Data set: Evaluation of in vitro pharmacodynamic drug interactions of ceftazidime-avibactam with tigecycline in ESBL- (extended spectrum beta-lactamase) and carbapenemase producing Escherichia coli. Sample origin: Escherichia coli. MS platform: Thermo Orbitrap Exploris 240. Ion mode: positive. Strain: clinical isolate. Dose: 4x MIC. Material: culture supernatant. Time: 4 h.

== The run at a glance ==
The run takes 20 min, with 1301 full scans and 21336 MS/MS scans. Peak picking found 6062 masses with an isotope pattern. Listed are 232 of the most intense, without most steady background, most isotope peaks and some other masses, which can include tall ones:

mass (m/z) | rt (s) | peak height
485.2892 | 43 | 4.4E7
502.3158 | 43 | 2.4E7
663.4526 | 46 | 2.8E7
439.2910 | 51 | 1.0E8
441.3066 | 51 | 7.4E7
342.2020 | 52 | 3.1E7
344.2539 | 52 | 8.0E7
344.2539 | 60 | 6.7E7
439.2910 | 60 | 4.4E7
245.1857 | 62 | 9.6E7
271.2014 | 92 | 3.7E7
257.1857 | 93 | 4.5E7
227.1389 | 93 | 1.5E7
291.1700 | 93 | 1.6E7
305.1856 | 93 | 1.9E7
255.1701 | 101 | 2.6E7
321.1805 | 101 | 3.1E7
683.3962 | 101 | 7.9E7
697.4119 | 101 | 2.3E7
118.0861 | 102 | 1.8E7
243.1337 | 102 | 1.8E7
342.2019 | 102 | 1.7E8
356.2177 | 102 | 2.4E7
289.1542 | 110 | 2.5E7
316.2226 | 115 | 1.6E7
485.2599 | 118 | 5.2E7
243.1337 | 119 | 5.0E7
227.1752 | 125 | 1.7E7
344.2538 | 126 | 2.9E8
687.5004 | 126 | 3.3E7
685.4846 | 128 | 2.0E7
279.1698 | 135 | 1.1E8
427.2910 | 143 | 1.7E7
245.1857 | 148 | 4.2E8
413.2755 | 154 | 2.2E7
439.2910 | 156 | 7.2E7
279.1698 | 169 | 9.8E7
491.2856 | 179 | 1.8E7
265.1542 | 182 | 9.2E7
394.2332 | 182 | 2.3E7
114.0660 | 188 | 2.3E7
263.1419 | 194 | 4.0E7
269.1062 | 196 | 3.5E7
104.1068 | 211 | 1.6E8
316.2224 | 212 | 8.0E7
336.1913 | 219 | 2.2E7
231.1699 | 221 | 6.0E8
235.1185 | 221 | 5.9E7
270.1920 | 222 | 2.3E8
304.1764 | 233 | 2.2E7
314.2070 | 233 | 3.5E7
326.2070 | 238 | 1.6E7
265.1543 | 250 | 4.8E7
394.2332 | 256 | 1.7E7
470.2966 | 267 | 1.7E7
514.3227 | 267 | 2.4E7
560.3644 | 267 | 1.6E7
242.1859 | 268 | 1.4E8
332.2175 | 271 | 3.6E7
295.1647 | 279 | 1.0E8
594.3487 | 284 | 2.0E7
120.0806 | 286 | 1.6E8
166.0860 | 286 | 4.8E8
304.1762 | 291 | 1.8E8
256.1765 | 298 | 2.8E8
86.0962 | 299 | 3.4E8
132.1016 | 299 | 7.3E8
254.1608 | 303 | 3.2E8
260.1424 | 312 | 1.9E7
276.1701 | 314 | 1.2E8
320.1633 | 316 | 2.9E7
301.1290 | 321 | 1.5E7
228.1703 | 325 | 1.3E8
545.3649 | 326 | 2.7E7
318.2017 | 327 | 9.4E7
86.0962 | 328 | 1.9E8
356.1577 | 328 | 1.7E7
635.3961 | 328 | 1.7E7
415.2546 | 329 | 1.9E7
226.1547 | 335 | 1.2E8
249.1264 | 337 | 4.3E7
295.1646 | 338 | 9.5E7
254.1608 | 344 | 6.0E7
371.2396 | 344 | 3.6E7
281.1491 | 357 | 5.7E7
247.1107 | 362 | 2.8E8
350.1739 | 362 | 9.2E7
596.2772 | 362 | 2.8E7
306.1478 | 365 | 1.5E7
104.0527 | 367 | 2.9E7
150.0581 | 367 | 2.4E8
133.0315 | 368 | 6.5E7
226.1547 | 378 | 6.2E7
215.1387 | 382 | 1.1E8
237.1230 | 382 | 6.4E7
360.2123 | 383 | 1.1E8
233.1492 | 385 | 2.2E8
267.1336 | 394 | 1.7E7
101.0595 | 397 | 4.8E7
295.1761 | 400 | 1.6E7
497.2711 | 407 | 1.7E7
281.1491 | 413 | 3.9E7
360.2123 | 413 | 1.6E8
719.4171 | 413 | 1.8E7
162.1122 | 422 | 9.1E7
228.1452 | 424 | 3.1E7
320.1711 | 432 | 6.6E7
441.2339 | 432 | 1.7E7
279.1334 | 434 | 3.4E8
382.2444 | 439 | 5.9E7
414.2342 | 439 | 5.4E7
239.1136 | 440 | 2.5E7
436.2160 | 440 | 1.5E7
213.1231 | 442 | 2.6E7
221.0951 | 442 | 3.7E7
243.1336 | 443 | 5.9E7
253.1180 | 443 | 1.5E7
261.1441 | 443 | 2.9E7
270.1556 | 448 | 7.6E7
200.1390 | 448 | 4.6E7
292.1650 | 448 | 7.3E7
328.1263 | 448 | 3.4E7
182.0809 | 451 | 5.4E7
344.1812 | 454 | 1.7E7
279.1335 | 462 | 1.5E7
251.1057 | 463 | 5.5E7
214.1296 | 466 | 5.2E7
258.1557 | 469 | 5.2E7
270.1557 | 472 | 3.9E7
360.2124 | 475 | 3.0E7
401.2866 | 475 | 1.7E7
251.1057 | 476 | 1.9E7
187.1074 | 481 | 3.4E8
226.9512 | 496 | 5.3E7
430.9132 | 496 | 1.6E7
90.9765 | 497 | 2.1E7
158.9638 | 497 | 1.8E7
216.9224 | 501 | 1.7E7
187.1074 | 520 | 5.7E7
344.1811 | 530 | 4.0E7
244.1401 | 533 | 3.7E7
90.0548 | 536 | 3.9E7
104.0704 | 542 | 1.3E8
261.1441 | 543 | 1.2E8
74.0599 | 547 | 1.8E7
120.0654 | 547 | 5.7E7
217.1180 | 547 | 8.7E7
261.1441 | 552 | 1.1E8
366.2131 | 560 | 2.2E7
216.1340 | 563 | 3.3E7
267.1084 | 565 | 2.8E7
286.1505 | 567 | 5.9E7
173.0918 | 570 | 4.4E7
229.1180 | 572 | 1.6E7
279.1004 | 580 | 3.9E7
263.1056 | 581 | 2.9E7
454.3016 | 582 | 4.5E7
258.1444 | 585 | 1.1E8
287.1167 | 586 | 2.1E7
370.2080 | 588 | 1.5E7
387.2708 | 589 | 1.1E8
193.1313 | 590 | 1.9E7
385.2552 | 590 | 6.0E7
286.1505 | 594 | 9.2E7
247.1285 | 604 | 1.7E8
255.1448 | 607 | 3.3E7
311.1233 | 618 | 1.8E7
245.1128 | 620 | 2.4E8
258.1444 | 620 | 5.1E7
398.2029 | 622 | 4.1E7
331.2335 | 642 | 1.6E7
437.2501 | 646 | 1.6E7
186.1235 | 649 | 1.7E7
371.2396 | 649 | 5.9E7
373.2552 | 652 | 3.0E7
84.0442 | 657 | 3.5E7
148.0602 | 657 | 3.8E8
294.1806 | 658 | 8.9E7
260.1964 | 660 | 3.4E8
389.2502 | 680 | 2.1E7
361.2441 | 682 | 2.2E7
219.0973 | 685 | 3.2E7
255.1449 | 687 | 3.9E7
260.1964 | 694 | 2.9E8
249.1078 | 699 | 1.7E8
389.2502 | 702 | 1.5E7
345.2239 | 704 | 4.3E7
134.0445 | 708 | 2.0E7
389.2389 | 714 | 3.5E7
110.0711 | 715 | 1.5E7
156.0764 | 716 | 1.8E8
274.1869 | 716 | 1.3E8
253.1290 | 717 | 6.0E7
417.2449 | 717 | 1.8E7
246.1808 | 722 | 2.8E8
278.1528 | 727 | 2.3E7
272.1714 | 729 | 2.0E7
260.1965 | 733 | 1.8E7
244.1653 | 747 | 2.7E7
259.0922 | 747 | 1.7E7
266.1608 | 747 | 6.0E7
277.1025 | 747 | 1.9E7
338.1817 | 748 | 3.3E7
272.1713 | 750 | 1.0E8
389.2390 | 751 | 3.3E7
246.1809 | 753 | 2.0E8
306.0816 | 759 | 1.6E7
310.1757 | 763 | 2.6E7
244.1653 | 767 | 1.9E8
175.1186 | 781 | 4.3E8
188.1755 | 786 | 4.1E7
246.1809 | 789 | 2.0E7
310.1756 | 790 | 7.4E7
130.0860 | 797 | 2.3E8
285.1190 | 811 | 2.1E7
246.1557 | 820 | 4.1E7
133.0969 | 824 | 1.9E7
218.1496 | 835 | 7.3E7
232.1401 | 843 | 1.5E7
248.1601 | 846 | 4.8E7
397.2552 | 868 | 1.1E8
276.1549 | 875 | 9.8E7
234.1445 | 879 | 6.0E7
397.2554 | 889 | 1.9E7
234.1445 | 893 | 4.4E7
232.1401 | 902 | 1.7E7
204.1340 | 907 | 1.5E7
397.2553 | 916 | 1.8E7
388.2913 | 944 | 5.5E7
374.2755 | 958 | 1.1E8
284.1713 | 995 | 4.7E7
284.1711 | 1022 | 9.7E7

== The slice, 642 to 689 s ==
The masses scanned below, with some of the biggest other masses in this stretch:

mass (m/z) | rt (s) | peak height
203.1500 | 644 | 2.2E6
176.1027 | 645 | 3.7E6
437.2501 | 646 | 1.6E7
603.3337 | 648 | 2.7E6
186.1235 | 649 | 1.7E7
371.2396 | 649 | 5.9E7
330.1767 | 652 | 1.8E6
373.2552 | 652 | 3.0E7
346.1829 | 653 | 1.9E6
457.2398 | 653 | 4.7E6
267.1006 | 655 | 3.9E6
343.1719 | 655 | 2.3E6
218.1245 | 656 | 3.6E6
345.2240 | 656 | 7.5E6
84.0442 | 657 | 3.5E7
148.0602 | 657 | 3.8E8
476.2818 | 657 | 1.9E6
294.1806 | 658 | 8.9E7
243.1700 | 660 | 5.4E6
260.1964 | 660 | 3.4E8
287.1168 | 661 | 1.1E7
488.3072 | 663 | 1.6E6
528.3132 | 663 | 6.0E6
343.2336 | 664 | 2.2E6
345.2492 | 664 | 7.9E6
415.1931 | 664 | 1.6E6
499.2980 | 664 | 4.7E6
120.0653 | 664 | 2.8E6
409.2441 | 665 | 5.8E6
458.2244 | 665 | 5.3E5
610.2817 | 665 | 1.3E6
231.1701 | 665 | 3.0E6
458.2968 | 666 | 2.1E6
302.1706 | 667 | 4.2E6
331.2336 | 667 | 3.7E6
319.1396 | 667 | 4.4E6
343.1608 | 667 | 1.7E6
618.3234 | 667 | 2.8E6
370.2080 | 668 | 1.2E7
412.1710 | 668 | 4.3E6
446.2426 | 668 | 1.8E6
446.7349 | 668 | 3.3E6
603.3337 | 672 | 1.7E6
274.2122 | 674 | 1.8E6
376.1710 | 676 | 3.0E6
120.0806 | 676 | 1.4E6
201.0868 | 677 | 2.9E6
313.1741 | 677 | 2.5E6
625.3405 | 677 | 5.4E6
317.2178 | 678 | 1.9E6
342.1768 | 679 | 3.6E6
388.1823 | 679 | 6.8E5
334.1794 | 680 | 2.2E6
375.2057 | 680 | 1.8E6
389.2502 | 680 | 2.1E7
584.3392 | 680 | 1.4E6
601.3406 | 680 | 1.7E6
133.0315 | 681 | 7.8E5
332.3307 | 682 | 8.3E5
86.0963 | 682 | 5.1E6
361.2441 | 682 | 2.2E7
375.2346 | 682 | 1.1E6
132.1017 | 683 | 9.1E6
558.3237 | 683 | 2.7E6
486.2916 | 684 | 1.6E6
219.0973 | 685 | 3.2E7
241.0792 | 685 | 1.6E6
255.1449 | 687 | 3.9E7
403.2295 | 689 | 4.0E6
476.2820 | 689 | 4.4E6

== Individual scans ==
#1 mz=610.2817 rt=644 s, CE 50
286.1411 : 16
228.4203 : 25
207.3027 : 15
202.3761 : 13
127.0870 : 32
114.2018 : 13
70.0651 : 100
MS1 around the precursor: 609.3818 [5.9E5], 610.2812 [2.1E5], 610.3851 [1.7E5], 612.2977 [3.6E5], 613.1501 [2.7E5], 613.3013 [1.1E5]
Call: Tentatively NCC(=O)N1CCCC1C(=O)N1CC(O)CC1C(=O)NCC(=O)N1CCCC1C(=O)N1CC(O)CC1C(=O)NCC(=O)O or a related isomer (C26H39N7O10, [M+H]+). Confidence 0.50. Likely class: Carboxylic acids and derivatives. This scan alone may not settle the call.
Fragment ions:
  70.0651 C4H8N+
  127.0870 C6H11N2O+
  286.1411 C13H16N7O+

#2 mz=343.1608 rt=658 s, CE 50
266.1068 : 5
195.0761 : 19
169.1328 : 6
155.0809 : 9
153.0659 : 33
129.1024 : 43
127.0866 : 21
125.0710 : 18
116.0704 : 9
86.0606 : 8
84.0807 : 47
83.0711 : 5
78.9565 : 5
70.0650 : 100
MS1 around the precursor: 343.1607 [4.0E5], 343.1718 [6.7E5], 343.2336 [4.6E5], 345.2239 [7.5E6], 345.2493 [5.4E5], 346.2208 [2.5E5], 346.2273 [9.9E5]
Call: Likely formula C14H22N4O6 ([M+H]+, ion C14H23N4O6+). This scan alone may not settle the call. Confidence 0.82. The spectrum may be mixed.
Candidates for C14H22N4O6 [M+H]+, with the chance of each:
  NCC(=O)N1CCCC1C(=O)NCC(=O)N1CC(O)CC1C(=O)O, p=0.08
  NCC(=O)N1CCCC1C(=O)N1CC(O)CC1C(=O)NCC(=O)O (in silico), p=0.06
  not listed, p=0.86
Fragment ions:
  70.0650 C4H8N+
  84.0807 C5H10N+
  86.0606 C4H8NO+
  116.0704 C5H10NO2+
  125.0710 C6H9N2O+
  127.0866 C6H11N2O+
  129.1024 C6H13N2O+
  153.0659 C7H9N2O2+
  155.0809 C7H11N2O2+
  169.1328 C9H17N2O+
  195.0761 C9H11N2O3+

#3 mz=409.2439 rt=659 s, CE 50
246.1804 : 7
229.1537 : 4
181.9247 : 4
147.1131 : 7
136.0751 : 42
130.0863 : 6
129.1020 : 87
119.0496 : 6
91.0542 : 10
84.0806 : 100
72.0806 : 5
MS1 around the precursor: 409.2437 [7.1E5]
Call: Tentatively Lys-Val-Tyr, CC(C)C(NC(=O)C(N)CCCCN)C(=O)NC(Cc1ccc(O)cc1)C(=O)O or a related isomer (C20H32N4O5, [M+H]+). Confidence 0.66.
Fragment ions:
  72.0806 C4H10N+
  84.0806 C5H10N+
  91.0542 C7H7+
  119.0496 C8H7O+
  129.1020 C6H13N2O+
  130.0863 C6H12NO2+
  136.0751 C8H10NO+
  147.1131 C6H15N2O2+
  229.1537 C11H21N2O3+
  246.1804 C11H24N3O3+

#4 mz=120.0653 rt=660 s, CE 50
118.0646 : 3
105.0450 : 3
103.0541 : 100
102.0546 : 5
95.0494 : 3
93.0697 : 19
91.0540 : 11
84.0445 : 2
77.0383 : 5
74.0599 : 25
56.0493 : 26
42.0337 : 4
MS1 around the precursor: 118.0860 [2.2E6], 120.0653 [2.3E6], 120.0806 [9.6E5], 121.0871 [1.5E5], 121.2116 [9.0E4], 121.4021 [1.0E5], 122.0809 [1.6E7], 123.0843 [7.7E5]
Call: Ion formula C4H10NO3+; adduct and structure open.

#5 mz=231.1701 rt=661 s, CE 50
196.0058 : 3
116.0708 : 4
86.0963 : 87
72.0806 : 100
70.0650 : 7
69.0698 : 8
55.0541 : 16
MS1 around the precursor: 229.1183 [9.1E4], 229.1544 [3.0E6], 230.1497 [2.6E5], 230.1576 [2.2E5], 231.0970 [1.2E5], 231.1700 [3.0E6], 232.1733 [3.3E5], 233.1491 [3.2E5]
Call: Tentatively ValylIsoleucine, CCC(C)C(NC(=O)C(N)C(C)C)C(=O)O or a related isomer (C11H22N2O3, [M+H]+). Confidence 0.55. Likely class: Carboxylic acids and derivatives.
Fragment ions:
  55.0541 C4H7+
  69.0698 C5H9+
  70.0650 C4H8N+
  72.0806 C4H10N+
  86.0963 C5H12N+

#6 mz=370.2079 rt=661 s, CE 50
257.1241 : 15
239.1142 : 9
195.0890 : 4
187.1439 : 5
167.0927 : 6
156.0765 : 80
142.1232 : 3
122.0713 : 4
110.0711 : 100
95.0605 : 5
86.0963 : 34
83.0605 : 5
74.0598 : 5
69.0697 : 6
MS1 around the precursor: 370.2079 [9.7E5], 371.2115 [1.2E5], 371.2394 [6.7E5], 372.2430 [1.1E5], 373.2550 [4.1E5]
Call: Tentatively CCC(C)C(N)C(=O)NC(C(=O)NC(Cc1cnc[nH]1)C(=O)O)C(C)O or a related isomer (C16H27N5O5, [M+H]+). Confidence 0.52. Likely class: Polypeptides.
Candidates for C16H27N5O5 [M+H]+, with the chance of each:
  CCC(C)C(N)C(=O)NC(C(=O)NC(Cc1cnc[nH]1)C(=O)O)C(C)O, p=0.39
  CC(C)CC(N)C(=O)NC(C(=O)NC(Cc1cnc[nH]1)C(=O)O)C(C)O, p=0.03
  not listed, p=0.58
Fragment ions:
  69.0697 C5H9+
  74.0598 C3H8NO+
  83.0605 C4H7N2+
  86.0963 C5H12N+
  95.0605 C5H7N2+
  110.0711 C5H8N3+
  156.0765 C6H10N3O2+
  167.0927 C7H11N4O+
  187.1439 C9H19N2O2+
  239.1142 C10H15N4O3+
  257.1241 C10H17N4O4+

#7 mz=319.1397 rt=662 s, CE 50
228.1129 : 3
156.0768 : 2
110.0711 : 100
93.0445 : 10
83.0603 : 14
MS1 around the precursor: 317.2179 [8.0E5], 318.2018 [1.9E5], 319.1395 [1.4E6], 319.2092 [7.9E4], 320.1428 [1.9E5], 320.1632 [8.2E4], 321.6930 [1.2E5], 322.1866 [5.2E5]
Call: Tentatively histidyltyrosine, NC(Cc1cnc[nH]1)C(=O)NC(Cc1ccc(O)cc1)C(=O)O or a related isomer (C15H18N4O4, [M+H]+). Confidence 0.52. Likely class: Carboxylic acids and derivatives.
Candidates for C15H18N4O4 [M+H]+, with the chance of each:
  histidyltyrosine, NC(Cc1cnc[nH]1)C(=O)NC(Cc1ccc(O)cc1)C(=O)O, p=0.34
  not listed, p=0.66
Fragment ions:
  83.0603 C4H7N2+
  93.0445 C5H5N2+
  110.0711 C5H8N3+

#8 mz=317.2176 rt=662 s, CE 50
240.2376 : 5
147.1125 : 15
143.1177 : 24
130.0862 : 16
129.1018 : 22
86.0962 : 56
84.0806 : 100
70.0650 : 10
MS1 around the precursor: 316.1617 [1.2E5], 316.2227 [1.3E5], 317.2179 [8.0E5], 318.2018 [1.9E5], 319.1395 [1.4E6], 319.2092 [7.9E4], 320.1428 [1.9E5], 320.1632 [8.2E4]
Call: Tentatively glycylisoleucyllysine, CCC(C)C(NC(=O)CN)C(=O)NC(CCCCN)C(=O)O or a related isomer (C14H28N4O4, [M+H]+). Confidence 0.52. Likely class: Polypeptides.
Candidates for C14H28N4O4 [M+H]+, with the chance of each:
  glycylisoleucyllysine, CCC(C)C(NC(=O)CN)C(=O)NC(CCCCN)C(=O)O, p=0.09
  glycylleucyllysine, CC(C)CC(NC(=O)CN)C(=O)NC(CCCCN)C(=O)O, p=0.04
  not listed, p=0.87
Fragment ions:
  70.0650 C4H8N+
  84.0806 C5H10N+
  86.0962 C5H12N+
  129.1018 C6H13N2O+
  130.0862 C6H12NO2+
  143.1177 C7H15N2O+
  147.1125 C6H15N2O2+

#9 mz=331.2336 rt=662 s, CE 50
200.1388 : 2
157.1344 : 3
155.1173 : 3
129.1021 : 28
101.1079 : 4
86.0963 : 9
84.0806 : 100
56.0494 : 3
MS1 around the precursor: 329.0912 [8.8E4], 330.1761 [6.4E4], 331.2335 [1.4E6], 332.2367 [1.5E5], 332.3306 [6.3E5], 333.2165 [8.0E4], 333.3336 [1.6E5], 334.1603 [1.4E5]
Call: Tentatively Lys-Ala-Leu, CC(C)CC(NC(=O)C(C)NC(=O)C(N)CCCCN)C(=O)O or a related isomer (C15H30N4O4, [M+H]+). Confidence 0.52. Likely class: Polypeptides.
Fragment ions:
  84.0806 C5H10N+
  86.0963 C5H12N+
  129.1021 C6H13N2O+

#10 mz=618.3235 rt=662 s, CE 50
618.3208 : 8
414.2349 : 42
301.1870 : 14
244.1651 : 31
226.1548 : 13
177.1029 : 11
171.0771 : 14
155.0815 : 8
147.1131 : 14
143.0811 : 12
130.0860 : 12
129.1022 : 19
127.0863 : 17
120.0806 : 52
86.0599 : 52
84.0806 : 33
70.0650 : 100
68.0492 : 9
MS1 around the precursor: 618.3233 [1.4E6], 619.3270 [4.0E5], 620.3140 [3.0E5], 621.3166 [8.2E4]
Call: [M+H]+ of C29H43N7O8; probably NCCCCC(NC(=O)C1CCCN1C(=O)CNC(=O)C1CC(O)CN1C(=O)C(Cc1ccccc1)NC(=O)CN)C(=O)O or a near isomer. Confidence 0.75. Likely class: Carboxylic acids and derivatives.
Fragment ions:
  68.0492 C4H6N+
  70.0650 C4H8N+
  84.0806 C5H10N+
  86.0599 C4H8NO+
  120.0806 C8H10N+
  127.0863 C6H11N2O+
  129.1022 C6H13N2O+
  130.0860 C6H12NO2+
  143.0811 C6H11N2O2+
  147.1131 C6H15N2O2+
  155.0815 C7H11N2O2+
  171.0771 C7H11N2O3+
  177.1029 C10H13N2O+
  226.1548 C11H20N3O2+
  244.1651 C11H22N3O3+
  301.1870 C13H25N4O4+
  414.2349 C18H32N5O6+
  618.3208 C29H44N7O8+ (precursor)

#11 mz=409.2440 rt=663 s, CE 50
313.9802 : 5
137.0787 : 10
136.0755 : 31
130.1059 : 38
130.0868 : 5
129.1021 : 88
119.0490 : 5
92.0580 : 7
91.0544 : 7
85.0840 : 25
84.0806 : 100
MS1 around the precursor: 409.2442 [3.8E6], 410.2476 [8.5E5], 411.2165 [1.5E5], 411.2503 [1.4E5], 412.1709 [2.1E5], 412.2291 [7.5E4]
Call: Tentatively Tyr-Lys-Val, CC(C)C(NC(=O)C(CCCCN)NC(=O)C(N)Cc1ccc(O)cc1)C(=O)O or a related isomer (C20H32N4O5, [M+H]+). Confidence 0.52. Likely class: Polypeptides.
Fragment ions:
  84.0806 C5H10N+
  91.0544 C7H7+
  119.0490 C8H7O+
  129.1021 C6H13N2O+
  130.0868 C6H12NO2+
  136.0755 C8H10NO+

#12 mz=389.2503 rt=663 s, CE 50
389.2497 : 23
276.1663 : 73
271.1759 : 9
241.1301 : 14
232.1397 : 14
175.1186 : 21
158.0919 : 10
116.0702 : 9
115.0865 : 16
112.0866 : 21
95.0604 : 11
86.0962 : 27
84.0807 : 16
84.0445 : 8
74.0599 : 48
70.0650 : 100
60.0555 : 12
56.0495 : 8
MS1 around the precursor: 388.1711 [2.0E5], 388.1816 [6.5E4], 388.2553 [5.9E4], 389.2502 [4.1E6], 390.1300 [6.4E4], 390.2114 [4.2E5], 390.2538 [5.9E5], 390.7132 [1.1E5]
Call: Tentatively threonylisoleucylarginine, CCC(C)C(NC(=O)C(N)C(C)O)C(=O)NC(CCCN=C(N)N)C(=O)O or a related isomer (C16H32N6O5, [M+H]+). Confidence 0.51. Likely class: Polypeptides.
Fragment ions:
  56.0495 C3H6N+
  70.0650 C4H8N+
  74.0599 C3H8NO+
  84.0445 C4H6NO+
  84.0807 C5H10N+
  86.0962 C5H12N+
  95.0604 C5H7N2+
  112.0866 C5H10N3+
  115.0865 C5H11N2O+
  116.0702 C5H10NO2+
  158.0919 C6H12N3O2+
  175.1186 C6H15N4O2+
  232.1397 C8H18N5O3+
  241.1301 C10H17N4O3+
  271.1759 C12H23N4O3+
  276.1663 C10H22N5O4+
  389.2497 C16H33N6O5+ (precursor)

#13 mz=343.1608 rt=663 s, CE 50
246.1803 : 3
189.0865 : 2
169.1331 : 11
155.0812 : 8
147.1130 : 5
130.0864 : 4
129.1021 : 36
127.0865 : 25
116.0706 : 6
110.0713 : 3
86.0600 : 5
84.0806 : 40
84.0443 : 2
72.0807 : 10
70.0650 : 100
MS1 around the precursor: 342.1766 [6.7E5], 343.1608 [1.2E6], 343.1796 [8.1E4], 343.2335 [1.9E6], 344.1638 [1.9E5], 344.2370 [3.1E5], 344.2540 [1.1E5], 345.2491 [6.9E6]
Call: Likely formula C14H22N4O6 ([M+H]+, ion C14H23N4O6+). Confidence 0.89. The spectrum may be mixed.
Candidates for C14H22N4O6 [M+H]+, with the chance of each:
  NCC(=O)N1CCCC1C(=O)NCC(=O)N1CC(O)CC1C(=O)O, p=0.10
  NCC(=O)N1CCCC1C(=O)N1CC(O)CC1C(=O)NCC(=O)O (in silico), p=0.07
  not listed, p=0.83
Fragment ions:
  70.0650 C4H8N+
  72.0807 C4H10N+
  84.0806 C5H10N+
  86.0600 C4H8NO+
  116.0706 C5H10NO2+
  127.0865 C6H11N2O+
  129.1021 C6H13N2O+
  130.0864 C6H12NO2+
  147.1130 C6H15N2O2+
  155.0812 C7H11N2O2+
  169.1331 C9H17N2O+

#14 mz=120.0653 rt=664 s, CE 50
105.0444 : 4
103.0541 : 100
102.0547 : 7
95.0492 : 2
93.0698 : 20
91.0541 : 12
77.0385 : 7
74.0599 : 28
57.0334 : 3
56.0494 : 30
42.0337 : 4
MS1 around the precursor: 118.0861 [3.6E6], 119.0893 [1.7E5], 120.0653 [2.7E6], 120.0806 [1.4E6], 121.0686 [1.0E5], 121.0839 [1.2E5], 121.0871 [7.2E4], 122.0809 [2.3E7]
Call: Ion formula C4H10NO3+; adduct and structure open.

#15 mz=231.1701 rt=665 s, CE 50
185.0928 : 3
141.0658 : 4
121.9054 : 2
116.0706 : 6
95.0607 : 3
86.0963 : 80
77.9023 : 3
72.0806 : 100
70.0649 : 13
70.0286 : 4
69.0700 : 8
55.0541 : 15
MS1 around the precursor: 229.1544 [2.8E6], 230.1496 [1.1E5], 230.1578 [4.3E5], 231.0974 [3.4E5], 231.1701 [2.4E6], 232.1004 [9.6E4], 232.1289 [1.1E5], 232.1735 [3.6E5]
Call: Tentatively ValylIsoleucine, CCC(C)C(NC(=O)C(N)C(C)C)C(=O)O or a related isomer (C11H22N2O3, [M+H]+). Confidence 0.54. Likely class: Carboxylic acids and derivatives.
Fragment ions:
  55.0541 C4H7+
  69.0700 C5H9+
  70.0649 C4H8N+
  72.0806 C4H10N+
  86.0963 C5H12N+
  116.0706 C5H10NO2+

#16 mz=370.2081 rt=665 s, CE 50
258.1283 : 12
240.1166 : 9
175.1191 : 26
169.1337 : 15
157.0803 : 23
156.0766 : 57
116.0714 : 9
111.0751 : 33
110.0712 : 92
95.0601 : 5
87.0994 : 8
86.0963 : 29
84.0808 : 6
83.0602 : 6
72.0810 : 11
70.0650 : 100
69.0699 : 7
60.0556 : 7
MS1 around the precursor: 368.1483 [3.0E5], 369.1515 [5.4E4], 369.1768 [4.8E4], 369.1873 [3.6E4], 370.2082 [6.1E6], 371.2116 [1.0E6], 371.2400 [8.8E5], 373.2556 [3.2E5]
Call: Best ion formula, uncertain: C16H28N5O5+. Confidence 0.63.
Fragment ions:
  69.0699 C5H9+
  70.0650 C4H8N+
  72.0810 C4H10N+
  83.0602 C4H7N2+
  84.0808 C5H10N+
  86.0963 C5H12N+
  95.0601 C5H7N2+
  110.0712 C5H8N3+
  116.0714 C5H10NO2+
  156.0766 C6H10N3O2+
  169.1337 C9H17N2O+
  175.1191 C6H15N4O2+

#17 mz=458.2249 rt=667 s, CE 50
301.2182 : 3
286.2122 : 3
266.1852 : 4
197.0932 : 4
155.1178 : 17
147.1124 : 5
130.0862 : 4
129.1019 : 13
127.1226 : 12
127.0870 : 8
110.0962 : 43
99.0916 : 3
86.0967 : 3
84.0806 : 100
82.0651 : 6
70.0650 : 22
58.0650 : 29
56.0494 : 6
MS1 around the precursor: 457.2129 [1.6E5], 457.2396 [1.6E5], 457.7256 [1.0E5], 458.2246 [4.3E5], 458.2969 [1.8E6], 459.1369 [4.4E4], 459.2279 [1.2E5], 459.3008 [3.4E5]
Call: Small ions: 155.1178 C8H15N2O+, 147.1124 C6H15N2O2+, 129.1019 C6H13N2O+, 127.1226 C7H15N2+, 110.0962 C7H12N+, 84.0806 C5H10N+, 82.0651 C5H8N+, 70.0650 C4H8N+, 58.0650 C3H8N+, 56.0494 C3H6N+. Often a marker: 84.0806 (lysine or pipecolate immonium), 70.0650 (proline immonium); isomers are possible. No confident formula. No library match. The spectrum may be mixed.

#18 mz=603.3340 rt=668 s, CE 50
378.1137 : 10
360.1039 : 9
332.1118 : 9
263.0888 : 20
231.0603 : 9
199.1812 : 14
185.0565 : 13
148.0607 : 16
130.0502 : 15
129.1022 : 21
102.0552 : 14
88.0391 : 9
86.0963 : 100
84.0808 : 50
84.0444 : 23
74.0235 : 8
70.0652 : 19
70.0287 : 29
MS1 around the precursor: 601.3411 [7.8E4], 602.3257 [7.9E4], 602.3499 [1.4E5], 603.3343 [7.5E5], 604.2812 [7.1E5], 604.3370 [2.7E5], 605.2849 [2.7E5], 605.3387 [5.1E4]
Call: Likely formula C26H46N6O10 ([M+H]+, ion C26H47N6O10+). Confidence 0.79.
Fragment ions:
  70.0287 C3H4NO+
  70.0652 C4H8N+
  74.0235 C2H4NO2+
  84.0444 C4H6NO+
  84.0808 C5H10N+
  86.0963 C5H12N+
  88.0391 C3H6NO2+
  102.0552 C4H8NO2+
  129.1022 C6H13N2O+
  130.0502 C5H8NO3+
  185.0565 C8H5N6+
  199.1812 C11H23N2O+
  231.0603 C8H11N2O6+
  263.0888 C10H11N6O3+
  360.1039 C13H18N3O9+
  378.1137 C13H20N3O10+

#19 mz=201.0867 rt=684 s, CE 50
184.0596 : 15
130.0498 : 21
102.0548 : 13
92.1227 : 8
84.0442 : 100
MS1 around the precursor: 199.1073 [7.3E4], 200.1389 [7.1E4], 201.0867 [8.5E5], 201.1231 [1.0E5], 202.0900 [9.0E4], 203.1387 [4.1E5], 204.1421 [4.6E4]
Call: Likely formula C8H12N2O4 ([M+H]+, ion C8H13N2O4+). Confidence 0.70. Likely class: Carboxylic acids and derivatives.
Candidates for C8H12N2O4 [M+H]+, with the chance of each:
  2-amino-5-oxo-5-(prop-2-enoylamino)pentanoic acid, C=CC(=O)NC(=O)CCC(N)C(=O)O, p=0.13
  5-amino-5-oxo-2-(prop-2-enoylamino)pentanoic acid, C=CC(=O)NC(CCC(N)=O)C(=O)O, p=0.03
  not listed, p=0.84
Fragment ions:
  84.0442 C4H6NO+
  102.0548 C4H8NO2+ loss of C4H5NO2
  130.0498 C5H8NO3+ loss of C3H5NO
  184.0596 C8H10NO4+ loss of NH3

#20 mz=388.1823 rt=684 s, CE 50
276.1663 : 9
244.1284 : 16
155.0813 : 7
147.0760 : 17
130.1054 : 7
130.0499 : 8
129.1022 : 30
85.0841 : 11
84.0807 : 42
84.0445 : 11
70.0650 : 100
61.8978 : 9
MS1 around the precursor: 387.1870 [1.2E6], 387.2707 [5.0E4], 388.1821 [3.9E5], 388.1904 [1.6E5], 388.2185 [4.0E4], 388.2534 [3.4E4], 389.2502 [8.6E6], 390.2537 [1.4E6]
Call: Likely formula C15H25N5O7 ([M+H]+, ion C15H26N5O7+). Confidence 0.96. Likely class: Polypeptides.
Candidates for C15H25N5O7 [M+H]+, with the chance of each:
  NC(=O)CCC(NC(=O)C1CCCN1C(=O)CNC(=O)C(N)CO)C(=O)O (in silico), p=0.09
  NCC(=O)NC(CO)C(=O)N1CCCC1C(=O)NC(CCC(N)=O)C(=O)O (in silico), p=0.03
  not listed, p=0.88
Fragment ions:
  70.0650 C4H8N+
  84.0445 C4H6NO+
  84.0807 C5H10N+
  129.1022 C6H13N2O+
  130.0499 C5H8NO3+
  147.0760 C5H11N2O3+
  155.0813 C7H11N2O2+
  244.1284 C10H18N3O4+
  276.1663 C10H22N5O4+

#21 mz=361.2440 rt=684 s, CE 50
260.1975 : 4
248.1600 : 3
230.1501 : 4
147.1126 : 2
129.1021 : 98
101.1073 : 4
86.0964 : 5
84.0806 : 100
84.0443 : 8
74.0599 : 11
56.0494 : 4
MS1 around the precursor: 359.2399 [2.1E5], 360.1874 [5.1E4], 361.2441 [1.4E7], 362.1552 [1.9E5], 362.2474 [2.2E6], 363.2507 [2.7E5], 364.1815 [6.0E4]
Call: Likely formula C16H32N4O5 ([M+H]+, ion C16H33N4O5+). Confidence 1.00. Likely class: Polypeptides.
Candidates for C16H32N4O5 [M+H]+, with the chance of each:
  Thr-Lys-Leu, CC(C)CC(NC(=O)C(CCCCN)NC(=O)C(N)C(C)O)C(=O)O, p=0.27
  Thr-Lys-Ile, CCC(C)C(NC(=O)C(CCCCN)NC(=O)C(N)C(C)O)C(=O)O, p=0.05
  not listed, p=0.68
Fragment ions:
  56.0494 C3H6N+
  74.0599 C3H8NO+
  84.0443 C4H6NO+
  84.0806 C5H10N+
  86.0964 C5H12N+
  129.1021 C6H13N2O+
  230.1501 C10H20N3O3+

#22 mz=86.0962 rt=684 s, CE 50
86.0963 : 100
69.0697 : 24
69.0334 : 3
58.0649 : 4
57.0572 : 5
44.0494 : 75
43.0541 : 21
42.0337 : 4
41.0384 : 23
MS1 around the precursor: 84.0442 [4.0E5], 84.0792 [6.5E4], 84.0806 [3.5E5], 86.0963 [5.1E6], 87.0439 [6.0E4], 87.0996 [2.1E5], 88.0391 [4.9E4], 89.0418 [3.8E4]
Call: Ion formula C5H12N+; adduct and structure open. Confidence 1.00.
Fragment ions:
  41.0384 C3H5+ loss of C2H7N
  42.0337 C2H4N+ loss of C3H8
  43.0541 C3H7+ loss of C2H5N
  44.0494 C2H6N+ loss of C3H6
  58.0649 C3H8N+ loss of C2H4
  69.0697 C5H9+ loss of NH3
  86.0963 C5H12N+ (precursor)

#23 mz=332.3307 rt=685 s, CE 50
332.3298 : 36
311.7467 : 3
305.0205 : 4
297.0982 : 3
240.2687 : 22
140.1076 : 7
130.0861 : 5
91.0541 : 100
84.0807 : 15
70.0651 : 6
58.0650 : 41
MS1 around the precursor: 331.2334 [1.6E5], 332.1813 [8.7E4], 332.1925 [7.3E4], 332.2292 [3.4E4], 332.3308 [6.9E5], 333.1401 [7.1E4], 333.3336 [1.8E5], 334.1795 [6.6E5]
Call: Ion formula C23H42N+; adduct and structure open. Confidence 1.00. Likely class: Benzene and substituted derivatives.
Fragment ions:
  58.0650 C3H8N+
  70.0651 C4H8N+
  84.0807 C5H10N+
  91.0541 C7H7+
  240.2687 C16H34N+ loss of C7H8
  332.3298 C23H42N+ (precursor)

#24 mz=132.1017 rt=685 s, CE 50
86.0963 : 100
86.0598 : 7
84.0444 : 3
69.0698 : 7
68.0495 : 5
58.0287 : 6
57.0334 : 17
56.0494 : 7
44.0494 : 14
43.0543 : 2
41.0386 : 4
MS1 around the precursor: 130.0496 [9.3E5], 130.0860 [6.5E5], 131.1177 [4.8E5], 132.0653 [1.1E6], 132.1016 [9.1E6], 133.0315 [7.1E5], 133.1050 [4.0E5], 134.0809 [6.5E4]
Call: C6H13NO2, [M+H]+: Leucine or an isomer (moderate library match). CC(C)CC(N)C(=O)O Ambiguous: Norleucine (CCCCC(N)C(=O)O) fits too. Compound class: Organic acids and derivatives / Carboxylic acids and derivatives.
Fragment ions:
  41.0386 C3H5+ loss of C3H9NO2
  43.0543 C3H7+ loss of C3H7NO2
  44.0494 C2H6N+ loss of C4H8O2
  69.0698 C5H9+ loss of CH5NO2
  86.0963 C5H12N+ loss of CH2O2

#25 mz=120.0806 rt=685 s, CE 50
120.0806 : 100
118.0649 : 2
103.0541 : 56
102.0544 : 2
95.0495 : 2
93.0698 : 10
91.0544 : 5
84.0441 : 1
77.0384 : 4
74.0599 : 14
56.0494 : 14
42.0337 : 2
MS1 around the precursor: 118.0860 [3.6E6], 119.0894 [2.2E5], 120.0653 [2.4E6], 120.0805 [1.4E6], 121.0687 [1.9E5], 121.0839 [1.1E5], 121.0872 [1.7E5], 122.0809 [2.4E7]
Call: Ion formula C8H10N+; adduct and structure open. May be an in-source fragment. Confidence 1.00.
Fragment ions:
  56.0494 C3H6N+ loss of C5H4
  77.0384 C6H5+ loss of C2H5N
  91.0544 C7H7+ loss of CH3N
  93.0698 C7H9+ loss of HCN
  103.0541 C8H7+ loss of NH3
  120.0806 C8H10N+ (precursor)

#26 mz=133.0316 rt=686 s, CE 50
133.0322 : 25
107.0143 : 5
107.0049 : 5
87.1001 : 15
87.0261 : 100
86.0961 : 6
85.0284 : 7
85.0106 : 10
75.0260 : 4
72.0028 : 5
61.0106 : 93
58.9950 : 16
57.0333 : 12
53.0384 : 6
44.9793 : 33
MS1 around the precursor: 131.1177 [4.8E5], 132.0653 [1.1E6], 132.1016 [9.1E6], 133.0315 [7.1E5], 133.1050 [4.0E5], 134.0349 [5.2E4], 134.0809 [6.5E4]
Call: Likely formula C5H8O2S ([M+H]+, ion C5H9O2S+). Confidence 0.73.
Candidates for C5H8O2S [M+H]+, with the chance of each:
  3-methylsulfanyloxolan-2-one, CSC1CCOC1=O, p=0.19
  not listed, p=0.81
Fragment ions:
  44.9793 CHS+ loss of C4H8O2
  53.0384 C4H5+ loss of CH4O2S
  57.0333 C3H5O+ loss of C2H4OS
  58.9950 C2H3S+ loss of C3H6O2
  61.0106 C2H5S+ loss of C3H4O2
  75.0260 C3H7S+ loss of C2H2O2
  85.0106 C4H5S+ loss of CH4O2
  85.0284 C4H5O2+ loss of CH4S
  87.0261 C4H7S+ loss of CH2O2
  133.0322 C5H9O2S+ (precursor)

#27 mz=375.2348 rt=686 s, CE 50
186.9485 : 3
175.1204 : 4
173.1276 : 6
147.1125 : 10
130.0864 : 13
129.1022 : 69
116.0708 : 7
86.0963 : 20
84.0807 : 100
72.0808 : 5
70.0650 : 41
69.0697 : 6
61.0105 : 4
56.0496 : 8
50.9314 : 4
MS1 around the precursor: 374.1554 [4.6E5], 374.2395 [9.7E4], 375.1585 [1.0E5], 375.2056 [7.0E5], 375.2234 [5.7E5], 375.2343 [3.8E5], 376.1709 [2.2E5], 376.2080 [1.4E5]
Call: Likely formula C15H30N6O5 ([M+H]+, ion C15H31N6O5+). Confidence 0.96. Likely class: Polypeptides.
Fragment ions:
  56.0496 C3H6N+
  69.0697 C5H9+
  70.0650 C4H8N+
  72.0808 C4H10N+
  84.0807 C5H10N+
  86.0963 C5H12N+
  116.0708 C5H10NO2+
  129.1022 C6H13N2O+
  130.0864 C6H12NO2+
  147.1125 C6H15N2O2+
  173.1276 C8H17N2O2+

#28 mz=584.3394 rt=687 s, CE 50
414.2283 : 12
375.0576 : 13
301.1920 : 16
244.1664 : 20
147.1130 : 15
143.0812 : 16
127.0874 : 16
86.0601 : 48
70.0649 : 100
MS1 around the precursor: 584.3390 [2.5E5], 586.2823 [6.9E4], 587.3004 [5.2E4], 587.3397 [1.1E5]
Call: Likely formula C26H45N7O8 ([M+H]+, ion C26H46N7O8+). Confidence 0.94.
Fragment ions:
  70.0649 C4H8N+
  86.0601 C4H8NO+
  127.0874 C6H11N2O+
  143.0812 C6H11N2O2+
  147.1130 C6H15N2O2+

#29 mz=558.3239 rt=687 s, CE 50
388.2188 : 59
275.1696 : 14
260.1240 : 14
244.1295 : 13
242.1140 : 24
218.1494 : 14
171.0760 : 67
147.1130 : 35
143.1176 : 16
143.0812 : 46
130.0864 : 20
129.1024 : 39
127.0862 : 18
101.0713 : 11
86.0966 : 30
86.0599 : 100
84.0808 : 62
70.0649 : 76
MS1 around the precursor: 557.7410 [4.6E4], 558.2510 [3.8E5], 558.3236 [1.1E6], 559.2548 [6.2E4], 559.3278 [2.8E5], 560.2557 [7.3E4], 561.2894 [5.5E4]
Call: Likely formula C24H43N7O8 ([M+H]+, ion C24H44N7O8+). Confidence 0.98. Likely class: Carboxylic acids and derivatives.
Fragment ions:
  70.0649 C4H8N+
  84.0808 C5H10N+
  86.0599 C4H8NO+
  86.0966 C5H12N+
  101.0713 C4H9N2O+
  127.0862 C6H11N2O+
  129.1024 C6H13N2O+
  130.0864 C6H12NO2+
  143.0812 C6H11N2O2+
  143.1176 C7H15N2O+
  147.1130 C6H15N2O2+
  171.0760 C7H11N2O3+
  218.1494 C9H20N3O3+
  260.1240 C10H18N3O5+
  388.2188 C16H30N5O6+

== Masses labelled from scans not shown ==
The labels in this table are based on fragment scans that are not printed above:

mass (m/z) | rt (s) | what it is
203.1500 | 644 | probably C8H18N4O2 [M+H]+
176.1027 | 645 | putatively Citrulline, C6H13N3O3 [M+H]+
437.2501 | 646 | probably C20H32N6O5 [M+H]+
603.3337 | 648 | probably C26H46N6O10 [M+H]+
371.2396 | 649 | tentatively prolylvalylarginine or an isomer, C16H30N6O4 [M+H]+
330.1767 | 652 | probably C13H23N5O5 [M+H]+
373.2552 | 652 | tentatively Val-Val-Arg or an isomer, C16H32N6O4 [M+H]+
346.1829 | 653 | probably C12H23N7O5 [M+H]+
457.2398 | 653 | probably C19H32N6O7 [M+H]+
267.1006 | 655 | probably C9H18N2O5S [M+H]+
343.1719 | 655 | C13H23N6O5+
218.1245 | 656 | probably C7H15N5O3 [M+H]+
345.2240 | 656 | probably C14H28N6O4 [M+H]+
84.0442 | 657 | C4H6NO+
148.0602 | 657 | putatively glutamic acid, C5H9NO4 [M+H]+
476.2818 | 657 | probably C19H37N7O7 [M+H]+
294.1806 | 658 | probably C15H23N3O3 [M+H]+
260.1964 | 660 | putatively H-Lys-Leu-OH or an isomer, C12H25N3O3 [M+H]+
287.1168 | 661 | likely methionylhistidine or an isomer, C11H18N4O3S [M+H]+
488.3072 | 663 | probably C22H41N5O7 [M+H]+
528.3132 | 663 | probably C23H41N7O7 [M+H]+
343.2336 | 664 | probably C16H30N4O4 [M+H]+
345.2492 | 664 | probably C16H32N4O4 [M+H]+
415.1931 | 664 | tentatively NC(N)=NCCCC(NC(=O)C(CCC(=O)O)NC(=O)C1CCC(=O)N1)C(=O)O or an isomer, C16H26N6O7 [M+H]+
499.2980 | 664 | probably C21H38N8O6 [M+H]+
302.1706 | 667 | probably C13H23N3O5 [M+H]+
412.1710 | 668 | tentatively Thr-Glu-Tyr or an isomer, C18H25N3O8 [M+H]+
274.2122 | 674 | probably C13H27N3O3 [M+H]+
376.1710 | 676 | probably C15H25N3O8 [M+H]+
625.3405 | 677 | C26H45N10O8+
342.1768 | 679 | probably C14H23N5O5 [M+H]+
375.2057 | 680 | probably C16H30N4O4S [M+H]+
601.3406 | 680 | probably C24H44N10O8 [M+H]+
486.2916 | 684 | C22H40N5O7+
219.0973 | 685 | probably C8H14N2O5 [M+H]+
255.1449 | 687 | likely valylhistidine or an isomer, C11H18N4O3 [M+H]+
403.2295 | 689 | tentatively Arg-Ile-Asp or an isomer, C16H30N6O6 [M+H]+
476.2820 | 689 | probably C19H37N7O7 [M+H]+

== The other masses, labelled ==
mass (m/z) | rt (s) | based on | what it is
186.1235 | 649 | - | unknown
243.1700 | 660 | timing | probably [M+H-NH3]+ of the molecule that gives 260.1964 (putatively H-Lys-Leu-OH or an isomer)
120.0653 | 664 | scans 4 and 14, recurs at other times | probably C4H10NO3+ (perhaps background, or a peak's tail)
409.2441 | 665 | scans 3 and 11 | tentatively Lys-Val-Tyr or an isomer, C20H32N4O5 [M+H]+
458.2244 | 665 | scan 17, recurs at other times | unknown (perhaps background, or a peak's tail)
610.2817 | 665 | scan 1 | tentatively NCC(=O)N1CCCC1C(=O)N1CC(O)CC1C(=O)NCC(=O)N1CCCC1C(=O)N1CC(O)CC1C(=O)NCC(=O)O or an isomer, C26H39N7O10 [M+H]+
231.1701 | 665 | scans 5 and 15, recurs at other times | tentatively ValylIsoleucine or an isomer, C11H22N2O3 [M+H]+ (perhaps background, or a peak's tail)
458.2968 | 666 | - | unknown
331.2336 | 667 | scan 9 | tentatively Lys-Ala-Leu or an isomer, C15H30N4O4 [M+H]+
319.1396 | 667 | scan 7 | tentatively histidyltyrosine or an isomer, C15H18N4O4 [M+H]+
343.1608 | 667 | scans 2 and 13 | probably C14H22N4O6 [M+H]+ (the spectrum may be mixed)
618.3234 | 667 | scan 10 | likely NCCCCC(NC(=O)C1CCCN1C(=O)CNC(=O)C1CC(O)CN1C(=O)C(Cc1ccccc1)NC(=O)CN)C(=O)O or an isomer, C29H43N7O8 [M+H]+
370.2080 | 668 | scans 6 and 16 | tentatively CCC(C)C(N)C(=O)NC(C(=O)NC(Cc1cnc[nH]1)C(=O)O)C(C)O or an isomer, C16H27N5O5 [M+H]+
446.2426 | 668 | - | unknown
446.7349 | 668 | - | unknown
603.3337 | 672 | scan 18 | probably C26H46N6O10 [M+H]+
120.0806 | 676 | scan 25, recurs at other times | C8H10N+ (perhaps background, or a peak's tail)
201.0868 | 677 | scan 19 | probably C8H12N2O4 [M+H]+
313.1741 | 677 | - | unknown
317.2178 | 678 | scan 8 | tentatively glycylisoleucyllysine or an isomer, C14H28N4O4 [M+H]+
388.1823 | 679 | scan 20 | probably C15H25N5O7 [M+H]+
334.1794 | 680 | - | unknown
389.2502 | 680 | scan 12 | tentatively threonylisoleucylarginine or an isomer, C16H32N6O5 [M+H]+
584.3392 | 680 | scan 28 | probably C26H45N7O8 [M+H]+
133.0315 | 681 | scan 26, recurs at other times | probably C5H8O2S [M+H]+ (perhaps background, or a peak's tail)
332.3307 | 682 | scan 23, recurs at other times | C23H42N+ (perhaps background, or a peak's tail)
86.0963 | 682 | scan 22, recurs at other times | C5H12N+ (perhaps background, or a peak's tail)
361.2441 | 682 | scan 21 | probably C16H32N4O5 [M+H]+
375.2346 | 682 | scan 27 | probably C15H30N6O5 [M+H]+
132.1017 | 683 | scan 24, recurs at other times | tentatively Leucine or an isomer, C6H13NO2 [M+H]+ (perhaps background, or a peak's tail)
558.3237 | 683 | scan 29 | probably C24H43N7O8 [M+H]+
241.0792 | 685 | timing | probably [M+Na]+ of the molecule that gives 219.0973 (C8H14N2O5)

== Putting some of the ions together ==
- At 660 s, 2 masses probably come from one molecule, putatively H-Lys-Leu-OH or an isomer (C12H25N3O3): 260.1964 [M+H]+ and 243.1700 [M+H-NH3]+.
- At 685 s, 2 masses probably come from one molecule, C8H14N2O5: 219.0973 [M+H]+ and 241.0792 [M+Na]+.